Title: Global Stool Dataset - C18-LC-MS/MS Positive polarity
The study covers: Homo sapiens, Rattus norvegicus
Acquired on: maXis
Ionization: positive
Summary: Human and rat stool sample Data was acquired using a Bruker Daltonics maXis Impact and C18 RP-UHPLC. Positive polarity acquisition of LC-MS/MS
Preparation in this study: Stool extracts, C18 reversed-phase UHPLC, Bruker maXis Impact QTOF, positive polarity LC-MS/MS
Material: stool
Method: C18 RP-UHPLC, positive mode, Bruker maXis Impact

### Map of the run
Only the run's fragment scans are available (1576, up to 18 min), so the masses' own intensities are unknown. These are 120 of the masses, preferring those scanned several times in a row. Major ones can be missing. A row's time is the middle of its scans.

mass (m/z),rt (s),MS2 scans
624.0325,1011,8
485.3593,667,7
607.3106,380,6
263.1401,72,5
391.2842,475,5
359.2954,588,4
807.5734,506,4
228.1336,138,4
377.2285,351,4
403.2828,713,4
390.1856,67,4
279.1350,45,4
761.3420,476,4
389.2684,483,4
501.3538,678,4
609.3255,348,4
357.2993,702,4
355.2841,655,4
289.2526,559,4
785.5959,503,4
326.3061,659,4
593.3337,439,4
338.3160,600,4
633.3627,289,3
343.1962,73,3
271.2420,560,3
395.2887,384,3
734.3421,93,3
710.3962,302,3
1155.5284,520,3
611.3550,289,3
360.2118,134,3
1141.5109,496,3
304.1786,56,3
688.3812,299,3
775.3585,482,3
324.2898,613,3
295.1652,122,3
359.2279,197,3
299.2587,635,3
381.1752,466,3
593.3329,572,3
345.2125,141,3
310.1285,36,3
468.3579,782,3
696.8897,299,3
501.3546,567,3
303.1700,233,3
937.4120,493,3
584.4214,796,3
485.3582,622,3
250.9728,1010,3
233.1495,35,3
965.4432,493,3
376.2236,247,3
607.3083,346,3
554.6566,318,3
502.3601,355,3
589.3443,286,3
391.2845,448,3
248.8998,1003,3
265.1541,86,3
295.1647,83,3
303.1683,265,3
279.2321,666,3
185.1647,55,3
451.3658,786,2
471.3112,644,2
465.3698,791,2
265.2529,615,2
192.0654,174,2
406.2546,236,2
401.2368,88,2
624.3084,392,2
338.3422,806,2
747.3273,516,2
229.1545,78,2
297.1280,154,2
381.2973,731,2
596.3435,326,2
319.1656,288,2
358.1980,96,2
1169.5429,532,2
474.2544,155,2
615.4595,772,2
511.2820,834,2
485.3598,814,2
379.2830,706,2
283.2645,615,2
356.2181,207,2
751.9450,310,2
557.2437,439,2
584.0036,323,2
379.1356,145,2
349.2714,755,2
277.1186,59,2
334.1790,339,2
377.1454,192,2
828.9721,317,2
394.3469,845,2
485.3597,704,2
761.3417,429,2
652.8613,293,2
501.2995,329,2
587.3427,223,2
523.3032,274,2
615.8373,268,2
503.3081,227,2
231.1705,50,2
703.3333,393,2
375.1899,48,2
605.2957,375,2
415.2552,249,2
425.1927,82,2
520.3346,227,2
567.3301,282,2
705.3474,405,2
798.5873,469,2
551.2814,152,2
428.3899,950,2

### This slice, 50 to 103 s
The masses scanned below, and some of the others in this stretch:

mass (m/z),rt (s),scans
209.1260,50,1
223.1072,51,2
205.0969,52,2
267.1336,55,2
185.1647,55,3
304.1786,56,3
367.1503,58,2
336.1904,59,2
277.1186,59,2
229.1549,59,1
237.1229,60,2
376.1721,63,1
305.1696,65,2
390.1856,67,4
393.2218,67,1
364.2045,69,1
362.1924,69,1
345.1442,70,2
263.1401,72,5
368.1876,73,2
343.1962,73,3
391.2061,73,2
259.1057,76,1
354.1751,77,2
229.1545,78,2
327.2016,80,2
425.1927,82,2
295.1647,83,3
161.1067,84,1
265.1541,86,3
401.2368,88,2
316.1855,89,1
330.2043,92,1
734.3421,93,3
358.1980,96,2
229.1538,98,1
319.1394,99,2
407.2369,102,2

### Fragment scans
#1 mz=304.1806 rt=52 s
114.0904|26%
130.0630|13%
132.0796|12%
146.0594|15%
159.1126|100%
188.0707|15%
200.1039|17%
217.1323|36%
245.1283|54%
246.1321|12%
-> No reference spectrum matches. No formula scored well.

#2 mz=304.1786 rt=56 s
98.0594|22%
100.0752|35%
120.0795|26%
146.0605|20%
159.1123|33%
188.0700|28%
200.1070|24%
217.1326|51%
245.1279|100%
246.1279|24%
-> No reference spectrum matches. No formula scored well.

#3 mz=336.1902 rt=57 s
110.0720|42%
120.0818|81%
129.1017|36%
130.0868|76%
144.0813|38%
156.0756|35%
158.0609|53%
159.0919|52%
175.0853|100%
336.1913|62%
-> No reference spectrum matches. No formula scored well. Low-mass fragments fit 156.0756 C6H10N3O2+, 144.0813 C10H10N+, 130.0868 C6H12NO2+.

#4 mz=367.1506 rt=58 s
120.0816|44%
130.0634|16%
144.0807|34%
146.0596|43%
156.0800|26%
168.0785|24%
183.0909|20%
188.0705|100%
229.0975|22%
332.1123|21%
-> Tentatively 1-beta-D-Glucopyranosyl-L-tryptophan, NC(Cc1cn(C2OC(CO)C(O)C(O)C2O)c2ccccc12)C(=O)O or a related isomer (C17H22N2O7, [M+H]+). (p = 0.66).
Annotated peaks: 332.1123 C17H18NO6+ (H2O + NH3 lost); 229.0975 C13H13N2O2+; 188.0705 C11H10NO2+; 183.0909 C12H11N2+; 168.0785 C9H12O3+•; 156.0800 C11H10N+; 146.0596 C9H8NO+; 144.0807 C10H10N+
Chance of each structure for C17H22N2O7 [M+H]+: 1-beta-D-Glucopyranosyl-L-tryptophan, NC(Cc1cn(C2OC(CO)C(O)C(O)C2O)c2ccccc12)C(=O)O, p=0.13; not listed, p=0.87

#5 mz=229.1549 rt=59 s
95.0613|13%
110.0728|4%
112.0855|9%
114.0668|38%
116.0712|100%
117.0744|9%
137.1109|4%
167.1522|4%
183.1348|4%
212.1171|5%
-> Ion C11H21N2O3+, likely [M+H]+ of C11H20N2O3; structure open. This scan alone may not settle the call. (p = 0.81).
Annotated peaks: 116.0712 C5H10NO2+

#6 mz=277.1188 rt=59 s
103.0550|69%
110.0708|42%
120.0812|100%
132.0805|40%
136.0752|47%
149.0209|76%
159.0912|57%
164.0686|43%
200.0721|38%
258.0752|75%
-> Tentative composition C14H17N2O4+.

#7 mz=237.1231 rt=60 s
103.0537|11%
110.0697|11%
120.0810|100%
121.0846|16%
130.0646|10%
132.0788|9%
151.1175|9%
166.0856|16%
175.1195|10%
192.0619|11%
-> Ion C12H17N2O3+, likely [M+H]+ of C12H16N2O3; structure open. (p = 0.78). Class: Carboxylic acids and derivatives.
Annotated peaks: 166.0856 C9H12NO2+ (C3H5NO lost); 130.0646 C9H8N+; 120.0810 C8H10N+; 103.0537 C8H7+
Chance of each structure for C12H16N2O3 [M+H]+: beta-Ala-Phe, NCCC(=O)NC(Cc1ccccc1)C(=O)O, p=0.19; Ala-phe, CC(N)C(=O)NC(Cc1ccccc1)C(=O)O, p=0.03; not listed, p=0.78

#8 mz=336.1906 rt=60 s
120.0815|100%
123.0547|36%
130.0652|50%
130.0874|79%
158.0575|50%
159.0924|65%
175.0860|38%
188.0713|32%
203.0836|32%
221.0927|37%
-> Tentative composition C18H22N7+. The call may need more than this one scan.

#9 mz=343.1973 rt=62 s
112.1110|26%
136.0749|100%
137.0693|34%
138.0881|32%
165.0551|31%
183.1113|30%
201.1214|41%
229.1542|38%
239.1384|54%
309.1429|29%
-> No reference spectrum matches. No formula scored well. Low-mass fragments fit 112.1110 C7H14N+.

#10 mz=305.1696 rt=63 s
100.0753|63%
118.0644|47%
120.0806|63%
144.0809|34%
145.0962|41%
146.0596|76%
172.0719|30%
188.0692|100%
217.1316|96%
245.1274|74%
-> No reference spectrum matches. No formula scored well. Low-mass fragments fit 145.0962 C6H13N2O2+, 144.0809 C10H10N+, 120.0806 C8H10N+. Possible markers: 120.0806 (phenylalanine immonium).

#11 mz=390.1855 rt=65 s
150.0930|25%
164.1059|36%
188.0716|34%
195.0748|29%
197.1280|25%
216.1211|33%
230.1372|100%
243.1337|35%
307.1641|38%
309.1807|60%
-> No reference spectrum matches. No formula scored well.

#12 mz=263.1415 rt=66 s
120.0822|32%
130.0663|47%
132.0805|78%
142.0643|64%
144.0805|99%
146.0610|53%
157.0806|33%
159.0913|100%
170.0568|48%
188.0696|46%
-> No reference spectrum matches. No formula scored well.

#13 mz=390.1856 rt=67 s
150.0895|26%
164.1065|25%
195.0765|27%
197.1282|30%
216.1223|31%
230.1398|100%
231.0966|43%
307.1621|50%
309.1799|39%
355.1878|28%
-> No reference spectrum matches. No formula scored well.

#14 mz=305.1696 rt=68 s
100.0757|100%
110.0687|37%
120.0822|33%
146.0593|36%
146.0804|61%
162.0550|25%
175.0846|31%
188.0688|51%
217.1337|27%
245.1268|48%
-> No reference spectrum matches. No formula scored well. Low-mass fragments fit 146.0804 C6H12NO3+, 100.0757 C5H10NO+.

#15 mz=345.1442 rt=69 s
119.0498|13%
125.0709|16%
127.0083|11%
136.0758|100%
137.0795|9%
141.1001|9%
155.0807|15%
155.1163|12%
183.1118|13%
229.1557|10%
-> Tentatively Tyr-Tyr, NC(Cc1ccc(O)cc1)C(=O)NC(Cc1ccc(O)cc1)C(=O)O or a related isomer (C18H20N2O5, [M+H]+). (p = 0.58).
Annotated peaks: 183.1118 C9H15N2O2+; 155.0807 C7H11N2O2+; 136.0758 C8H10NO+; 125.0709 C6H9N2O+; 119.0498 C8H7O+
Chance of each structure for C18H20N2O5 [M+H]+: Tyr-Tyr, NC(Cc1ccc(O)cc1)C(=O)NC(Cc1ccc(O)cc1)C(=O)O, p=0.45; NC(Cc1ccc(OC(=O)C(N)Cc2ccc(O)cc2)cc1)C(=O)O, p=0.04; not listed, p=0.51

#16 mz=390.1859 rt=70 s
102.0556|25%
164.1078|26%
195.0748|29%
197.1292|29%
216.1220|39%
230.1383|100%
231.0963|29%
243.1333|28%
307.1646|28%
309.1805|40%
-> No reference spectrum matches. Candidate ion formulas, none certain: C16H28N3O8+ 0.10. Low-mass fragments fit 102.0556 C4H8NO2+.

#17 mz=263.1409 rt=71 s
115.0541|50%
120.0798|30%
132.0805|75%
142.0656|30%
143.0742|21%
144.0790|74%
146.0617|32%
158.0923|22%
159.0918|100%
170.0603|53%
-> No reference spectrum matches. No formula scored well. Low-mass fragments fit 142.0656 C10H8N+, 115.0541 C9H7+.

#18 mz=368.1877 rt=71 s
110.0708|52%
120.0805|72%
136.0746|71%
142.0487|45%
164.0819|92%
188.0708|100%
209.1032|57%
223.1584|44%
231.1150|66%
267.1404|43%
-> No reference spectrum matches. No formula scored well. Low-mass fragments fit 120.0805 C8H10N+, 110.0708 C5H8N3+. Possible markers: 120.0805 (phenylalanine immonium), 110.0708 (histidine immonium).

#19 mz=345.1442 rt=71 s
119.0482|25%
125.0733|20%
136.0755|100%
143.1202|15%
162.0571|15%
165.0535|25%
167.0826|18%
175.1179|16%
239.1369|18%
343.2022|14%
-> Tentatively Tyr-Tyr, NC(Cc1ccc(O)cc1)C(=O)NC(Cc1ccc(O)cc1)C(=O)O or a related isomer (C18H20N2O5, [M+H]+). (p = 0.64).
Annotated peaks: 165.0535 C9H9O3+; 136.0755 C8H10NO+; 119.0482 C8H7O+
Chance of each structure for C18H20N2O5 [M+H]+: Tyr-Tyr, NC(Cc1ccc(O)cc1)C(=O)NC(Cc1ccc(O)cc1)C(=O)O, p=0.45; COC(=O)C(NC(=O)C(N)Cc1ccc(O)cc1)c1ccccc1O, p=0.03; not listed, p=0.52

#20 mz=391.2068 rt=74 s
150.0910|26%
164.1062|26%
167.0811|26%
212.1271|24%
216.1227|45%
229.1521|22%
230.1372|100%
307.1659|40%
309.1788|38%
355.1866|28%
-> Ion C17H31N2O8+, likely [M+H]+ of C17H30N2O8; structure open. (p = 0.92).
Annotated peaks: 355.1866 C17H27N2O6+ (2 H2O lost); 309.1788 C16H25N2O4+; 307.1659 C16H23N2O4+; 230.1372 C11H20NO4+; 216.1227 C10H18NO4+; 212.1271 C11H18NO3+; 167.0811 C8H11N2O2+; 164.1062 C10H14NO+; 150.0910 C9H12NO+
Chance of each structure for C17H30N2O8 [M+H]+: CC(C)CC(NCC(=O)C(O)C(O)C(O)CO)C(=O)N1CCCC1C(=O)O (in silico), p=0.12; CCC(C)C(NCC(=O)C(O)C(O)C(O)CO)C(=O)N1CCCC1C(=O)O (in silico), p=0.04; not listed, p=0.84

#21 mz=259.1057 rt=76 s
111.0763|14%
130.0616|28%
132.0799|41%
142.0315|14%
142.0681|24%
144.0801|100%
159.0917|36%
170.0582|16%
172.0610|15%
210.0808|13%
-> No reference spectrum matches. No formula scored well. Low-mass fragments fit 144.0801 C10H10N+, 132.0799 C9H10N+.

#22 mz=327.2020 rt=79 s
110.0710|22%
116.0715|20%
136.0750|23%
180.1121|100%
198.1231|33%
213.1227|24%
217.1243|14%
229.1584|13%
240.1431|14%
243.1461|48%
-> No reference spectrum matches. No formula scored well.

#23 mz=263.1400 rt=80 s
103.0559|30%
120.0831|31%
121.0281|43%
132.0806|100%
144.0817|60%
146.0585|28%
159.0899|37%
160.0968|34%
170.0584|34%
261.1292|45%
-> The ion is C14H19N2O3+. This scan alone may not settle the call. Some main peaks are unassigned, so the spectrum may be mixed.

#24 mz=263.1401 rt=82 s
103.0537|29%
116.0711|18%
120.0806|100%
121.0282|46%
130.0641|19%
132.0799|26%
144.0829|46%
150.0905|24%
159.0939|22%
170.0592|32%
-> Ion C14H19N2O3+, likely [M+H]+ of C14H18N2O3; structure open. This scan alone may not settle the call. (p = 0.82).
Annotated peaks: 170.0592 C11H8NO+; 150.0905 C9H12NO+; 132.0799 C9H10N+; 130.0641 C9H8N+; 121.0282 C7H5O2+; 120.0806 C8H10N+; 116.0711 C5H10NO2+; 103.0537 C8H7+
Chance of each structure for C14H18N2O3 [M+H]+: NC(Cc1c[nH]c2ccccc12)C(=O)OCCCO (in silico), p=0.16; 2-methoxyethyl (2S)-2-amino-3-(1H-indol-3-yl)propanoate, COCCOC(=O)C(N)Cc1c[nH]c2ccccc12, p=0.07; not listed, p=0.77

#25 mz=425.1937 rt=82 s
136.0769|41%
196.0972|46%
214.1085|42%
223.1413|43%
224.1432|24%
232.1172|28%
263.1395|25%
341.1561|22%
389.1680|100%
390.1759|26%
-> Ion C20H29N2O8+, likely [M+H]+ of C20H28N2O8; structure open. This scan alone may not settle the call. (p = 0.72).
Annotated peaks: 390.1759 C20H26N2O6+•; 389.1680 C20H25N2O6+ (2 H2O lost); 263.1395 C14H19N2O3+; 232.1172 C10H18NO5+; 224.1432 C16H18N+; 214.1085 C13H14N2O+•; 196.0972 C10H14NO3+
Chance of each structure for C20H28N2O8 [M+H]+: O=C(O)C(Cc1ccccc1)NC(=O)C1CCCN1CC(=O)C(O)C(O)C(O)CO (in silico), p=0.13; O=C(O)C(Cc1ccccc1)NC(=O)C1CCCN1CC1(O)OC(CO)C(O)C1O (in silico), p=0.04; not listed, p=0.83

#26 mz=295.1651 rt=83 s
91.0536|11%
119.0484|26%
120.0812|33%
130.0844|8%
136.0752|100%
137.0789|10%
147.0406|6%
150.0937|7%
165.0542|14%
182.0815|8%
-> Ion C15H23N2O4+, likely [M+H]+ of C15H22N2O4; structure open. (p = 0.92). Class: Carboxylic acids and derivatives.
Annotated peaks: 182.0815 C9H12NO3+; 165.0542 C9H9O3+; 147.0406 C4H7N2O4+; 136.0752 C8H10NO+; 120.0812 C8H10N+; 119.0484 C8H7O+; 91.0536 C7H7+
Chance of each structure for C15H22N2O4 [M+H]+: 2-(6-aminohexanoylamino)-3-(4-hydroxyphenyl)propanoic acid, NCCCCCC(=O)NC(Cc1ccc(O)cc1)C(=O)O, p=0.09; H-Leu-Tyr-OH, CC(C)CC(N)C(=O)NC(Cc1ccc(O)cc1)C(=O)O, p=0.07; not listed, p=0.84

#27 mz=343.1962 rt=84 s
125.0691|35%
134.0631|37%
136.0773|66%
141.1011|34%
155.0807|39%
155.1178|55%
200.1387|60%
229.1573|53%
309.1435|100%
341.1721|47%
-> Tentative composition C15H27N4O5+. The call may need more than this one scan.

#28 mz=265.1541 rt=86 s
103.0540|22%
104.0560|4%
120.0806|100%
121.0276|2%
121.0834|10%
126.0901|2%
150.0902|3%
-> Likely Phenylalanylvaline, CC(C)C(NC(=O)C(N)Cc1ccccc1)C(=O)O or a close isomer (C14H20N2O3, [M+H]+). (p = 0.74). Class: Carboxylic acids and derivatives.
Annotated peaks: 120.0806 C8H10N+; 103.0540 C8H7+

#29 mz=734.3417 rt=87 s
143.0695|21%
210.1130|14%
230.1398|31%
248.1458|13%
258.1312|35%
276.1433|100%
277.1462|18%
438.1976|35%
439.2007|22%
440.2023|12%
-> Tentative composition C30H56NO19+. This scan alone may not settle the call. (p = 0.63).
Annotated peaks: 438.1976 C18H32NO11+; 276.1433 C12H22NO6+; 210.1130 C11H16NO3+; 143.0695 C7H11O3+

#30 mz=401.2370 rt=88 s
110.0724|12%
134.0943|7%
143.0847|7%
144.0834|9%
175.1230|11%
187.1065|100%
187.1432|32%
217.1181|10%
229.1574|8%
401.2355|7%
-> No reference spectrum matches. No formula scored well. Low-mass fragments fit 143.0847 C11H11+.

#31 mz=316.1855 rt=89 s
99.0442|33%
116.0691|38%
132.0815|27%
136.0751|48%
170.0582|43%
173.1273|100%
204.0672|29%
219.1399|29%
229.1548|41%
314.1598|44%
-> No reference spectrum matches. No formula scored well. Low-mass fragments fit 132.0815 C9H10N+, 99.0442 C5H7O2+.

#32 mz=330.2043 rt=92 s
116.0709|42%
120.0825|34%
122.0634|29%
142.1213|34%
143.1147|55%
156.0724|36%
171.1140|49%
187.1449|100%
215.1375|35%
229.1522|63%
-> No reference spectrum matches. No formula scored well. Low-mass fragments fit 116.0709 C5H10NO2+.

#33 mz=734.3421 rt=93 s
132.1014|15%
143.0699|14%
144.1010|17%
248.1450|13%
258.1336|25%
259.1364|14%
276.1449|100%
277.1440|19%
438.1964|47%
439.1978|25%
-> Tentative composition C30H56NO19+. This scan alone may not settle the call. (p = 0.69).
Annotated peaks: 438.1964 C18H32NO11+; 277.1440 C16H21O4+; 276.1449 C12H22NO6+; 259.1364 C19H17N+•; 258.1336 C12H20NO5+; 144.1010 C7H14NO2+; 143.0699 C7H11O3+; 132.1014 C6H14NO2+

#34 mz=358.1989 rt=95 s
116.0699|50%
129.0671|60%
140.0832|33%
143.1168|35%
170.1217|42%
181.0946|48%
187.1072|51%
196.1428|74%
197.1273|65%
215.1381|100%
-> Tentative composition C16H28N3O6+. This scan alone may not settle the call.

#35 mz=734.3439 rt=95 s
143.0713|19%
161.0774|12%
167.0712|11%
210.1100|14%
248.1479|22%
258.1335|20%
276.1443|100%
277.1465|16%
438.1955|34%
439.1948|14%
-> Tentative composition C30H56NO19+. This scan alone may not settle the call. (p = 0.69).
Annotated peaks: 438.1955 C18H32NO11+; 276.1443 C12H22NO6+; 258.1335 C12H20NO5+; 248.1479 C11H22NO5+

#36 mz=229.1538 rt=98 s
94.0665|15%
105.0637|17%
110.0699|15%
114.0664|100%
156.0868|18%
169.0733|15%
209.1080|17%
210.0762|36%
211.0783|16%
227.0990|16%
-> Tentative composition C11H21N2O3+. Possibly formed in the source. Some main peaks are unassigned, so the spectrum may be mixed.

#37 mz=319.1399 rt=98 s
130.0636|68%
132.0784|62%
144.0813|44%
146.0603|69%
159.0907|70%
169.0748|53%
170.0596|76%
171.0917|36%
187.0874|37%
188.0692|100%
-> Tentative composition C15H19N4O4+. (p = 0.64). Class: Carboxylic acids and derivatives.
Annotated peaks: 171.0917 C11H11N2+; 170.0596 C11H8NO+; 169.0748 C11H9N2+; 159.0907 C10H11N2+; 146.0603 C9H8NO+; 144.0813 C10H10N+
Chance of each structure for C15H18N4O4 [M+H]+: NCC(=O)NC(Cc1c[nH]c2ccccc12)C(=O)NCC(=O)O, p=0.10; NCC(=O)NCC(=O)NC(Cc1c[nH]c2ccccc12)C(=O)O, p=0.09; Asn-Trp, NC(=O)CC(N)C(=O)NC(Cc1c[nH]c2ccccc12)C(=O)O, p=0.07; CC(NC(N)=O)C(=O)NC(Cc1c[nH]c2ccccc12)C(=O)O (in silico), p=0.05; not listed, p=0.69

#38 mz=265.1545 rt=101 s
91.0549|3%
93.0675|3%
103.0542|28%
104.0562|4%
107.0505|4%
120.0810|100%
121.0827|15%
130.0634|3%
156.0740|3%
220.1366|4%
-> Ion C14H21N2O3+, likely [M+H]+ of C14H20N2O3; structure open. This scan alone may not settle the call. (p = 0.91).
Annotated peaks: 120.0810 C8H10N+; 103.0542 C8H7+

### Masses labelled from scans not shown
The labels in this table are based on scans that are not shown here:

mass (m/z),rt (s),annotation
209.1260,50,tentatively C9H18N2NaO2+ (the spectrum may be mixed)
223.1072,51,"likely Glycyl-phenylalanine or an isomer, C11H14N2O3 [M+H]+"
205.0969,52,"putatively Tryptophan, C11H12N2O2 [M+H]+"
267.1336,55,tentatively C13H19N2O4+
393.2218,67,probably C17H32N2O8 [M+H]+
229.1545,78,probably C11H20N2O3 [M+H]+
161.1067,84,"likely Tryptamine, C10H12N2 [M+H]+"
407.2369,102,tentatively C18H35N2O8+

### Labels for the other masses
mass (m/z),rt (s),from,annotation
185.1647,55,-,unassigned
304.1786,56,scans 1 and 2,unassigned
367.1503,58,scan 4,"tentatively 1-beta-D-Glucopyranosyl-L-tryptophan or an isomer, C17H22N2O7 [M+H]+"
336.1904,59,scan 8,tentatively C18H22N7+
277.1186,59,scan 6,tentatively C14H17N2O4+
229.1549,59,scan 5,probably C11H20N2O3 [M+H]+
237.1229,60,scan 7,probably C12H16N2O3 [M+H]+
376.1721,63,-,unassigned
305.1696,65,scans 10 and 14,unassigned
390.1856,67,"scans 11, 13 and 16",unassigned
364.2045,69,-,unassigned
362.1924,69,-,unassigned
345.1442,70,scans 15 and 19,"tentatively Tyr-Tyr or an isomer, C18H20N2O5 [M+H]+"
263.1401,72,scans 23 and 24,probably C14H18N2O3 [M+H]+
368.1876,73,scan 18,unassigned
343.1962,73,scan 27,tentatively C15H27N4O5+
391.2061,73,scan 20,probably C17H30N2O8 [M+H]+
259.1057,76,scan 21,unassigned
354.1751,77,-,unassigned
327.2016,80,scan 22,unassigned
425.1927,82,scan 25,probably C20H28N2O8 [M+H]+
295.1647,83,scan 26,probably C15H22N2O4 [M+H]+
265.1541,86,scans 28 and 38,"likely Phenylalanylvaline or an isomer, C14H20N2O3 [M+H]+"
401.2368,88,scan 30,unassigned
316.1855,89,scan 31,unassigned
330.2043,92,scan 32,unassigned
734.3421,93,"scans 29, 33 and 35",tentatively C30H56NO19+
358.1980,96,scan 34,tentatively C16H28N3O6+
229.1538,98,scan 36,tentatively C11H21N2O3+ (the spectrum may be mixed)
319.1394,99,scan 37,tentatively C15H19N4O4+